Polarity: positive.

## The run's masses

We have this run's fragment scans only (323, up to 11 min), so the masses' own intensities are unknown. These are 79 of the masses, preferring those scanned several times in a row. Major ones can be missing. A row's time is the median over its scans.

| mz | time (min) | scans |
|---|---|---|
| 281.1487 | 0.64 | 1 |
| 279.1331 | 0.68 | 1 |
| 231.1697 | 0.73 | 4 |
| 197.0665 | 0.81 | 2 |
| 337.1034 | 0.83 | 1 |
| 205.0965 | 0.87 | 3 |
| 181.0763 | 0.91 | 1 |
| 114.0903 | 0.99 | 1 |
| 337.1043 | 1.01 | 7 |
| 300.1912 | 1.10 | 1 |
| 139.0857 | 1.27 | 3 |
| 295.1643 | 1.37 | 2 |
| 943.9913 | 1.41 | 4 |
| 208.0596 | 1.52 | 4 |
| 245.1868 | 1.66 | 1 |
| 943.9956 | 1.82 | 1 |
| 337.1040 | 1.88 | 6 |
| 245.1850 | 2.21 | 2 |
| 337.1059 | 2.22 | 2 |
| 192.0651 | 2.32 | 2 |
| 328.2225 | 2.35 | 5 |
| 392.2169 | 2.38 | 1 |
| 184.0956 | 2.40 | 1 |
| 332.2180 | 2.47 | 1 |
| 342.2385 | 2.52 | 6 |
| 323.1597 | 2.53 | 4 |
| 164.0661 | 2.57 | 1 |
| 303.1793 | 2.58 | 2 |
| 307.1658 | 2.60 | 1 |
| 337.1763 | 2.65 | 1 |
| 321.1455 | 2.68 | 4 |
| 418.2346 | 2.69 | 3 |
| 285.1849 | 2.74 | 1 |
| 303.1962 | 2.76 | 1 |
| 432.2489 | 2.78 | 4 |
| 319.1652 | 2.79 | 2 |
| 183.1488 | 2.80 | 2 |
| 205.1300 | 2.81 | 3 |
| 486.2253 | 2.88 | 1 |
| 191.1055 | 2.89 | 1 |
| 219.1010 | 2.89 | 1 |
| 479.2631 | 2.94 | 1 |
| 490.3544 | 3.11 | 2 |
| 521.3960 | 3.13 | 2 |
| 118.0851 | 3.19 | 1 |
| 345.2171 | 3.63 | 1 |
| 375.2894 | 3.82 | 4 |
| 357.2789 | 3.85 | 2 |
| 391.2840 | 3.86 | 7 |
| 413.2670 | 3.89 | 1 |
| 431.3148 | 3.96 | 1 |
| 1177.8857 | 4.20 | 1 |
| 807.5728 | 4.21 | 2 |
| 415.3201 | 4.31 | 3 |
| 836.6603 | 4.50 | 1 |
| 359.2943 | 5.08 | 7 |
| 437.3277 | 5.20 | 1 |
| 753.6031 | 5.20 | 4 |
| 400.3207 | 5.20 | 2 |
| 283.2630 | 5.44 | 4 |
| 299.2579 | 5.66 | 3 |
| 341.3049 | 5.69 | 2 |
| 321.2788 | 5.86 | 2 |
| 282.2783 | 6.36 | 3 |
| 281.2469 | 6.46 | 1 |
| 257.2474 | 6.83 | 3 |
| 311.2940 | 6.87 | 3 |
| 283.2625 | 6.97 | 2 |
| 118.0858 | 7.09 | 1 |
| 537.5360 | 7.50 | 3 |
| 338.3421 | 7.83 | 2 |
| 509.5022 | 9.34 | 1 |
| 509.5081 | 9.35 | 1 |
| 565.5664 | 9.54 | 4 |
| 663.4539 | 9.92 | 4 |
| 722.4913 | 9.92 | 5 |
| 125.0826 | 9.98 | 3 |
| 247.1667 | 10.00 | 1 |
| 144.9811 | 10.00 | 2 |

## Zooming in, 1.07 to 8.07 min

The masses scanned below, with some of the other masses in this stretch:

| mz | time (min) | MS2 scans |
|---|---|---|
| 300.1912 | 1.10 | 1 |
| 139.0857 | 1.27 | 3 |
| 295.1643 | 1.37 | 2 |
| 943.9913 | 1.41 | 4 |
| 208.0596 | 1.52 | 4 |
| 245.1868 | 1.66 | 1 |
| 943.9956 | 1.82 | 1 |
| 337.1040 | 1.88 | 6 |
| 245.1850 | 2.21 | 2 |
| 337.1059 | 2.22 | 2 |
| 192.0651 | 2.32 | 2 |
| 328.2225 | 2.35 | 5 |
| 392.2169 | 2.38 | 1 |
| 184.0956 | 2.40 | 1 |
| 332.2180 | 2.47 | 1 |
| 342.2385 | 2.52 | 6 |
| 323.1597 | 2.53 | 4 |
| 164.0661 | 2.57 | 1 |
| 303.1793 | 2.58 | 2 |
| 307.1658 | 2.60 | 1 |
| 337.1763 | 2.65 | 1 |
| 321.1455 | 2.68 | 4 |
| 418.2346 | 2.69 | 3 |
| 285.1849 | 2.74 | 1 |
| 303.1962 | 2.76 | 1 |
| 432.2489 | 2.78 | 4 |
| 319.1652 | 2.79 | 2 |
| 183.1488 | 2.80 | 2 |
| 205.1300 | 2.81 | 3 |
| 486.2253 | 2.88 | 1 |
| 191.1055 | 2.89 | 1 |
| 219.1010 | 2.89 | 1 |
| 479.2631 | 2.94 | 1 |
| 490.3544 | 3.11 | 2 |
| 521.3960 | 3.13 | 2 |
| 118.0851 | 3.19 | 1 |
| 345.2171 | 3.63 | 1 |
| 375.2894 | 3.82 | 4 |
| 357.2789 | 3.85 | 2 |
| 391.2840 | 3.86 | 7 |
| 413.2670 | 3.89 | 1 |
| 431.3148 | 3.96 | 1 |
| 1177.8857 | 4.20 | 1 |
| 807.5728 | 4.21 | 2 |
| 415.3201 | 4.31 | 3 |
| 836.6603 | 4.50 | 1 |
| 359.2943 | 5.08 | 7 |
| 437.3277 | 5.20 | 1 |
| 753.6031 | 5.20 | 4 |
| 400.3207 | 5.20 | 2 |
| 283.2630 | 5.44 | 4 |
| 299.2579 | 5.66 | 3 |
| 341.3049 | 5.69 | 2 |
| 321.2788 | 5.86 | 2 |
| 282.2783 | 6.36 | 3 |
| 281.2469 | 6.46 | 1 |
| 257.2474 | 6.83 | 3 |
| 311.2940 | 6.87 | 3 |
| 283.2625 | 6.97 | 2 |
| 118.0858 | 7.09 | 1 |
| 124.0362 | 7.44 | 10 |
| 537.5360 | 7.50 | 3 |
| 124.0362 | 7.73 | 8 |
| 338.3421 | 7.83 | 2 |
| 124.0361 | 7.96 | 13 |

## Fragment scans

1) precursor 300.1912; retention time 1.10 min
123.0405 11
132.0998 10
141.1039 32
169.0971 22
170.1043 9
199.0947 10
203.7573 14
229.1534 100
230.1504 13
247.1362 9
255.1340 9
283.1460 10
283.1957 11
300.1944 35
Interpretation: Assigned ions: 255.1340 C12H19N2O4+, 230.1504 C10H20N3O3+, 229.1534 C11H21N2O3+, 169.0971 C8H13N2O2+, 123.0405 C2H7N2O4+. C14H26N3O4+; most likely C14H25N3O4 as [M+H]+. No structure assigned. Confidence 0.87.
Ranked candidates for C14H25N3O4 [M+H]+:
  0.29 Ala-Pro-Ile, CCC(C)C(NC(=O)C1CCCN1C(=O)C(C)N)C(=O)O
  0.11 Ala-Pro-Leu, CC(C)CC(NC(=O)C1CCCN1C(=O)C(C)N)C(=O)O
  0.03 CCC(C)C(NC(=O)C1CCCN1C(=O)CNC)C(=O)O (in silico)
  0.57 other

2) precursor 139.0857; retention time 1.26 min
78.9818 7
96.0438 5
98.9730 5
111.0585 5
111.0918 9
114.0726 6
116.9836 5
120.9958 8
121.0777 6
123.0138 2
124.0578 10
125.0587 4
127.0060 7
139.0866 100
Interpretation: Precursor loses CO to 111.0918. The ion is C7H11N2O+. A better scan would help confirm this.

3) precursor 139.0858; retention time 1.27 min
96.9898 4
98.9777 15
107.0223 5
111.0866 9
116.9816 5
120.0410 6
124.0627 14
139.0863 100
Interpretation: Ion formula probably C7H11N2O+. A better scan would help confirm this.

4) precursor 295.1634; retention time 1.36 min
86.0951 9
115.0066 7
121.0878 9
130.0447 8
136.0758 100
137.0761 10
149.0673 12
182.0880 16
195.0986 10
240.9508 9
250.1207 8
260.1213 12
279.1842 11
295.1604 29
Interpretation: [M+H]+ of C15H22N2O4; a weak lead is H-Tyr-Leu-OH, CC(C)CC(NC(=O)C(N)Cc1ccc(O)cc1)C(=O)O or something close to it. Confidence 0.57. Likely class: Carboxylic acids and derivatives. A better scan would help confirm this.
Ranked candidates for C15H22N2O4 [M+H]+:
  0.13 H-Tyr-Leu-OH, CC(C)CC(NC(=O)C(N)Cc1ccc(O)cc1)C(=O)O
  0.04 H-Tyr-Ile-OH, CCC(C)C(NC(=O)C(N)Cc1ccc(O)cc1)C(=O)O
  0.83 other

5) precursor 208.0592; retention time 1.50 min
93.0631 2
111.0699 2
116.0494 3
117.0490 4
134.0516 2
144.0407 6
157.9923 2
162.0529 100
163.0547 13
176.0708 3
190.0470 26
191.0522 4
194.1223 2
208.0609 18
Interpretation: Precursor loses CH2O2 to 162.0529. The ion is C10H10NO4+. A better scan would help confirm this.

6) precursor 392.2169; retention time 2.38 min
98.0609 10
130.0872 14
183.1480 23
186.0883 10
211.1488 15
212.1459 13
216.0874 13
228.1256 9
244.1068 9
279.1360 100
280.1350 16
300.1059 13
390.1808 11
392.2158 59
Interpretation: C20H30N3O5+; most likely C20H29N3O5 as [M+H]+. No structure assigned. A better scan would help confirm this. Confidence 0.70.
Ranked candidates for C20H29N3O5 [M+H]+:
  0.19 Tyr-Pro-Ile, CCC(C)C(NC(=O)C1CCCN1C(=O)C(N)Cc1ccc(O)cc1)C(=O)O
  0.16 Tyr-Pro-Leu, CC(C)CC(NC(=O)C1CCCN1C(=O)C(N)Cc1ccc(O)cc1)C(=O)O
  0.65 other

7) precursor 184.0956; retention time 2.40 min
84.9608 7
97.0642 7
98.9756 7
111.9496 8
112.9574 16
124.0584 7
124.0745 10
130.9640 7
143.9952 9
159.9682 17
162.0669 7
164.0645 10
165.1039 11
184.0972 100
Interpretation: Precursor loses C2H4O2 to 124.0745. Ion formula probably C9H14NO3+. A better scan would help confirm this.

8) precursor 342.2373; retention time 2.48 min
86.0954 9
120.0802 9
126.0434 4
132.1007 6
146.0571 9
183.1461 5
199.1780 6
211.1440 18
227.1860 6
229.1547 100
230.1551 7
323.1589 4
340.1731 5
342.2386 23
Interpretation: Peaks explained: 229.1547 C11H21N2O3+, 211.1440 C11H19N2O2+. [M+H]+ of C17H31N3O4; a weak lead is diprotin A, CCC(C)C(N)C(=O)N1CCCC1C(=O)NC(C(=O)O)C(C)CC or something close to it. Confidence 0.58.
Ranked candidates for C17H31N3O4 [M+H]+:
  0.34 diprotin A, CCC(C)C(N)C(=O)N1CCCC1C(=O)NC(C(=O)O)C(C)CC
  0.66 other

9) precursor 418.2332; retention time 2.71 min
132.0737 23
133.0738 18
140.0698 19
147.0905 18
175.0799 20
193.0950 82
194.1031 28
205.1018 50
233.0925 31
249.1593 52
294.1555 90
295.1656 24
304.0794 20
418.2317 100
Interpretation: Unknown.

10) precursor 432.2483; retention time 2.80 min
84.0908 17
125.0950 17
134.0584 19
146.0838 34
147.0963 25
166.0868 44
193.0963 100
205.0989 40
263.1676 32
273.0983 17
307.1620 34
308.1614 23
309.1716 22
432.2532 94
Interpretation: Unassigned.

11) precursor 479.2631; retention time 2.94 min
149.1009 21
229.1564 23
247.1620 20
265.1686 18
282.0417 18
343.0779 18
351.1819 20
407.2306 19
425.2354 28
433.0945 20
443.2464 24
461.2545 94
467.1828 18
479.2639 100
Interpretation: The ion is C26H39O8+. A better scan would help confirm this. Some main peaks are unassigned, so the spectrum may be mixed.

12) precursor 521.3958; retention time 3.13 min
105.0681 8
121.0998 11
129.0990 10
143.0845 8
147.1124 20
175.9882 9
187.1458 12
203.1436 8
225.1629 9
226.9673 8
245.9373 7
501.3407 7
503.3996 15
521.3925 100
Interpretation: Ion formula probably C30H53N2O5+. A better scan would help confirm this.

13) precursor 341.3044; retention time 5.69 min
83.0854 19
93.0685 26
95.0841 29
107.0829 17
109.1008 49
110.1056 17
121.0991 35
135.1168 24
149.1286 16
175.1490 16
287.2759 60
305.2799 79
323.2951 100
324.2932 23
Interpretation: The ion is C21H41O3+.

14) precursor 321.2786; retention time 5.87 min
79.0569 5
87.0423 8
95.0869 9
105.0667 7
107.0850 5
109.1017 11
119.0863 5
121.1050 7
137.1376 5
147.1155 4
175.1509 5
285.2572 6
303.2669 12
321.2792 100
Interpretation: Precursor loses H2O to 303.2669, 2 H2O to 285.2572. The ion is C21H37O2+.

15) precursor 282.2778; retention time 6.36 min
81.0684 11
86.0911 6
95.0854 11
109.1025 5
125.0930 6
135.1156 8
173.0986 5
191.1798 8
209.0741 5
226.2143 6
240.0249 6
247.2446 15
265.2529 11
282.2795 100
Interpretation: Precursor loses C4H8 to 226.2143. The ion is C18H36NO+. A better scan would help confirm this.

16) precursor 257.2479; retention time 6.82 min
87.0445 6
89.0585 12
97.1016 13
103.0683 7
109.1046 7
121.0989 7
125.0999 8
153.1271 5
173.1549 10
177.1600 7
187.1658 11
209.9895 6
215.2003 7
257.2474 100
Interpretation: Precursor loses C3H6 to 215.2003. C16H33O2+; most likely C16H32O2 as [M+H]+. No structure assigned.

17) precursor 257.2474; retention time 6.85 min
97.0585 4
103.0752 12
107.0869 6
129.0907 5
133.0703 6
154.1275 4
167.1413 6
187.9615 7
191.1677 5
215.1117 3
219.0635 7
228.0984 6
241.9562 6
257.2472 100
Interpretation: Ion formula probably C16H33O2+.

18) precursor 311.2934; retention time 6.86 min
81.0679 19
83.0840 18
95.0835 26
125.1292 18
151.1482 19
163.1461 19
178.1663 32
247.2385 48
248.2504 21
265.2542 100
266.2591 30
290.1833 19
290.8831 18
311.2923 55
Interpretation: Likely the lipid FA 18:1 ethyl ester (C20H38O2, [M+H]+).

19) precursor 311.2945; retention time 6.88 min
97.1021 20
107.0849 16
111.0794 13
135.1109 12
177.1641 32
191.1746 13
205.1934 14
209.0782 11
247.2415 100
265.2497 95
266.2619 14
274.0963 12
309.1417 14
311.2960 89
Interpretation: C20H39O2+; most likely C20H38O2 as [M+H]+. No structure assigned.

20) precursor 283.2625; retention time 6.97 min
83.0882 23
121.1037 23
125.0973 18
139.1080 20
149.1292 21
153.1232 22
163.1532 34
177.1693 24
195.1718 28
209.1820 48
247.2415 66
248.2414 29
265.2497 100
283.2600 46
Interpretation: Precursor loses 2 H2O to 247.2415. The ion is C18H35O2+. Some main peaks are unassigned, so the spectrum may be mixed.

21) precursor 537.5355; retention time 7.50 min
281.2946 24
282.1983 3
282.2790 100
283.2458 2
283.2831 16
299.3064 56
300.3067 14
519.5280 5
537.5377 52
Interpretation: [M+H]+ of C34H68N2O2; a weak lead is N-[2-(hexadecanoylamino)ethyl]hexadecanamide, CCCCCCCCCCCCCCCC(=O)NCCNC(=O)CCCCCCCCCCCCCCC or something close to it. Confidence 0.63. Likely class: Fatty Acyls. A better scan would help confirm this.

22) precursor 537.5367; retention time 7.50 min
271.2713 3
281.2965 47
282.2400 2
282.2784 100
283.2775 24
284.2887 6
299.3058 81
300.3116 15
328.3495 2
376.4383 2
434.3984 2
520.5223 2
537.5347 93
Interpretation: [M+H]+ of C34H68N2O2; a weak lead is N-[2-(hexadecanoylamino)ethyl]hexadecanamide, CCCCCCCCCCCCCCCC(=O)NCCNC(=O)CCCCCCCCCCCCCCC or something close to it. Confidence 0.66. Likely class: Fatty Acyls.

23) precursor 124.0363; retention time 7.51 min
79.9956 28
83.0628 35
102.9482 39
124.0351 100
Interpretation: Ion formula probably C4H7NNaO2+. A better scan would help confirm this.

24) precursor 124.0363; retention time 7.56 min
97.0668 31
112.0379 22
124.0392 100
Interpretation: Ion formula probably C4H7NNaO2+. A better scan would help confirm this.

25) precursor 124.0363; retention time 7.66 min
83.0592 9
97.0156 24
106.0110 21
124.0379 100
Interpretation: Ion formula probably C4H7NNaO2+. A better scan would help confirm this.

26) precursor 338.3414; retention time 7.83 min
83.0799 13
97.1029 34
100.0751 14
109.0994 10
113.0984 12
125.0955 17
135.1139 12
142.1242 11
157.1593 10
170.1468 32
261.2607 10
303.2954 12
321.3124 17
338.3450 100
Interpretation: Small ions: 157.1593 C10H21O+.

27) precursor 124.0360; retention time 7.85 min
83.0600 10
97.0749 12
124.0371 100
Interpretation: Ion formula probably C4H7NNaO2+. A better scan would help confirm this.

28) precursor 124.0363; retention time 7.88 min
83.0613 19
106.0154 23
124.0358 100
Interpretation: Ion formula probably C4H7NNaO2+. A better scan would help confirm this.

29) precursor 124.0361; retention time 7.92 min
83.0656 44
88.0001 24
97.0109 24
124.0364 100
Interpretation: Ion formula probably C4H7NNaO2+. A better scan would help confirm this.

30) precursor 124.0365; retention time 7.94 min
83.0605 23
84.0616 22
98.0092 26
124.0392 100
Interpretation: Ion formula probably C4H7NNaO2+. A better scan would help confirm this.

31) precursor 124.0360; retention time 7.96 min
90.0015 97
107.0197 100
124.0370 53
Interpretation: Ion formula probably C4H7NNaO2+. A better scan would help confirm this.

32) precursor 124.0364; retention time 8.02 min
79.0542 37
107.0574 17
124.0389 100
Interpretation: Ion formula probably C4H7NNaO2+. A better scan would help confirm this.

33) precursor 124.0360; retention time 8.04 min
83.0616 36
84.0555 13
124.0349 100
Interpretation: Ion formula probably C4H7NNaO2+. A better scan would help confirm this.

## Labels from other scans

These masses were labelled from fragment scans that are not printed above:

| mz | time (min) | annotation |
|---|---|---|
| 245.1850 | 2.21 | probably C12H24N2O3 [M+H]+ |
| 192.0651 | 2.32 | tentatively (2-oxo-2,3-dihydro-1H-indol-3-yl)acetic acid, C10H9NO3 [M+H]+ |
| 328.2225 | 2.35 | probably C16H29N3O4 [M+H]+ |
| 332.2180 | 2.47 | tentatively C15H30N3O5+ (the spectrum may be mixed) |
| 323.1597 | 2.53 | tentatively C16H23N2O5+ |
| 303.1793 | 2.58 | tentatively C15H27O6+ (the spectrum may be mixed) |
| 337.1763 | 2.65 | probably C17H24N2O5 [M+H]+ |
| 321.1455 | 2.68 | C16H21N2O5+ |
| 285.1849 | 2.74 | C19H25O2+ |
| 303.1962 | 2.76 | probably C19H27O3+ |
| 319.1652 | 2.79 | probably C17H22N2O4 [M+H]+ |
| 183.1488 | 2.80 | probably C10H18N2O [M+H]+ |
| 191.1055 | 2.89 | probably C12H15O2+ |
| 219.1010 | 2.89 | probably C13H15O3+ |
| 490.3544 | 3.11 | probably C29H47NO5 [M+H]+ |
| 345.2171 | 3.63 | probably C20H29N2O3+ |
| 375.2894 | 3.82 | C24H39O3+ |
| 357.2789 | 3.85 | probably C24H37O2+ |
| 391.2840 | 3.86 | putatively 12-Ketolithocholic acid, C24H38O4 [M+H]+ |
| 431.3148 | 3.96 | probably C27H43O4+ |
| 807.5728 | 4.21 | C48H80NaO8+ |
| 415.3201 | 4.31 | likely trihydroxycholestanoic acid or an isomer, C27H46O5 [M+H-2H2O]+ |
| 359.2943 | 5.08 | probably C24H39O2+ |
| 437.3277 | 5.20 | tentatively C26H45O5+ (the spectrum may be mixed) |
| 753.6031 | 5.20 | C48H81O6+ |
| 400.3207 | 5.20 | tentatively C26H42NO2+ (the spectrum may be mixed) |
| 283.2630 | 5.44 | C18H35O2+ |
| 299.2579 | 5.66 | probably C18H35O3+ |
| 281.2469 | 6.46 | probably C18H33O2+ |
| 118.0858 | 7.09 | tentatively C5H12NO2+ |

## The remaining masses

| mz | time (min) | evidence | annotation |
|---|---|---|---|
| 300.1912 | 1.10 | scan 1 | probably C14H25N3O4 [M+H]+ |
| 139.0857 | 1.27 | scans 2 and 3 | probably C7H11N2O+ |
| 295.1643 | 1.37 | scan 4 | tentatively H-Tyr-Leu-OH or an isomer, C15H22N2O4 [M+H]+ |
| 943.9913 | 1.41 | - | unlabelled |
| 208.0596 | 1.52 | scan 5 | probably C10H10NO4+ |
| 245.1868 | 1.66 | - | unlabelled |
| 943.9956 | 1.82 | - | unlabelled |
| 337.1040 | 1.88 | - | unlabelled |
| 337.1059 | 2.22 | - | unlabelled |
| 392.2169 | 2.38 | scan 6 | probably C20H29N3O5 [M+H]+ |
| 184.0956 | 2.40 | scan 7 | tentatively C9H14NO3+ |
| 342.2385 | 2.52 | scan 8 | tentatively diprotin A or an isomer, C17H31N3O4 [M+H]+ |
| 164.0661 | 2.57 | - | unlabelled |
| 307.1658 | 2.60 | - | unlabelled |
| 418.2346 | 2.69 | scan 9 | unlabelled |
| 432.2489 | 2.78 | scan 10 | unlabelled |
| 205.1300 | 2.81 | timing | probably [M+Na]+ of the molecule that gives 183.1488 (C10H18N2O) |
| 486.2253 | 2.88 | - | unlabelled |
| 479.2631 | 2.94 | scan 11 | probably C26H39O8+ (the spectrum may be mixed) |
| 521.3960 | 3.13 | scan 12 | tentatively C30H53N2O5+ |
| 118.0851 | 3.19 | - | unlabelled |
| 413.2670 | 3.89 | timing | probably [M+Na]+ of the molecule that gives 391.2840 (putatively 12-Ketolithocholic acid) |
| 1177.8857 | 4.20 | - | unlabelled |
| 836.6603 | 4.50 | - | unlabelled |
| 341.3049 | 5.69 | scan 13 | probably C21H41O3+ |
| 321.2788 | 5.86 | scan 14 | probably C21H37O2+ |
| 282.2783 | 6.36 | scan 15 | probably C18H36NO+ |
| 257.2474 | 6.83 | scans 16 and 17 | probably C16H32O2 [M+H]+ |
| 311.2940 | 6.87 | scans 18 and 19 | likely FA 18:1 ethyl ester, C20H38O2 [M+H]+ |
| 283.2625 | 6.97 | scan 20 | probably C18H35O2+ (the spectrum may be mixed) |
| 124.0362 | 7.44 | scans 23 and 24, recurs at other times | tentatively C4H7NNaO2+ (perhaps background, or a peak's tail) |
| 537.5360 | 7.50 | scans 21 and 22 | tentatively N-[2-(hexadecanoylamino)ethyl]hexadecanamide or an isomer, C34H68N2O2 [M+H]+, usually a lab contaminant |
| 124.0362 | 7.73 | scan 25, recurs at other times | tentatively C4H7NNaO2+ (perhaps background, or a peak's tail) |
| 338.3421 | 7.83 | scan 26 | unlabelled |
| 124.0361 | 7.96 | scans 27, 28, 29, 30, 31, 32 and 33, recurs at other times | tentatively C4H7NNaO2+ (perhaps background, or a peak's tail) |

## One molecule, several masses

- At 2.80 min, 2 masses probably come from one molecule, C10H18N2O: 183.1488 [M+H]+ and 205.1300 [M+Na]+.
- At 3.86 min, 2 masses probably come from one molecule, putatively 12-Ketolithocholic acid (C24H38O4): 391.2840 [M+H]+ and 413.2670 [M+Na]+.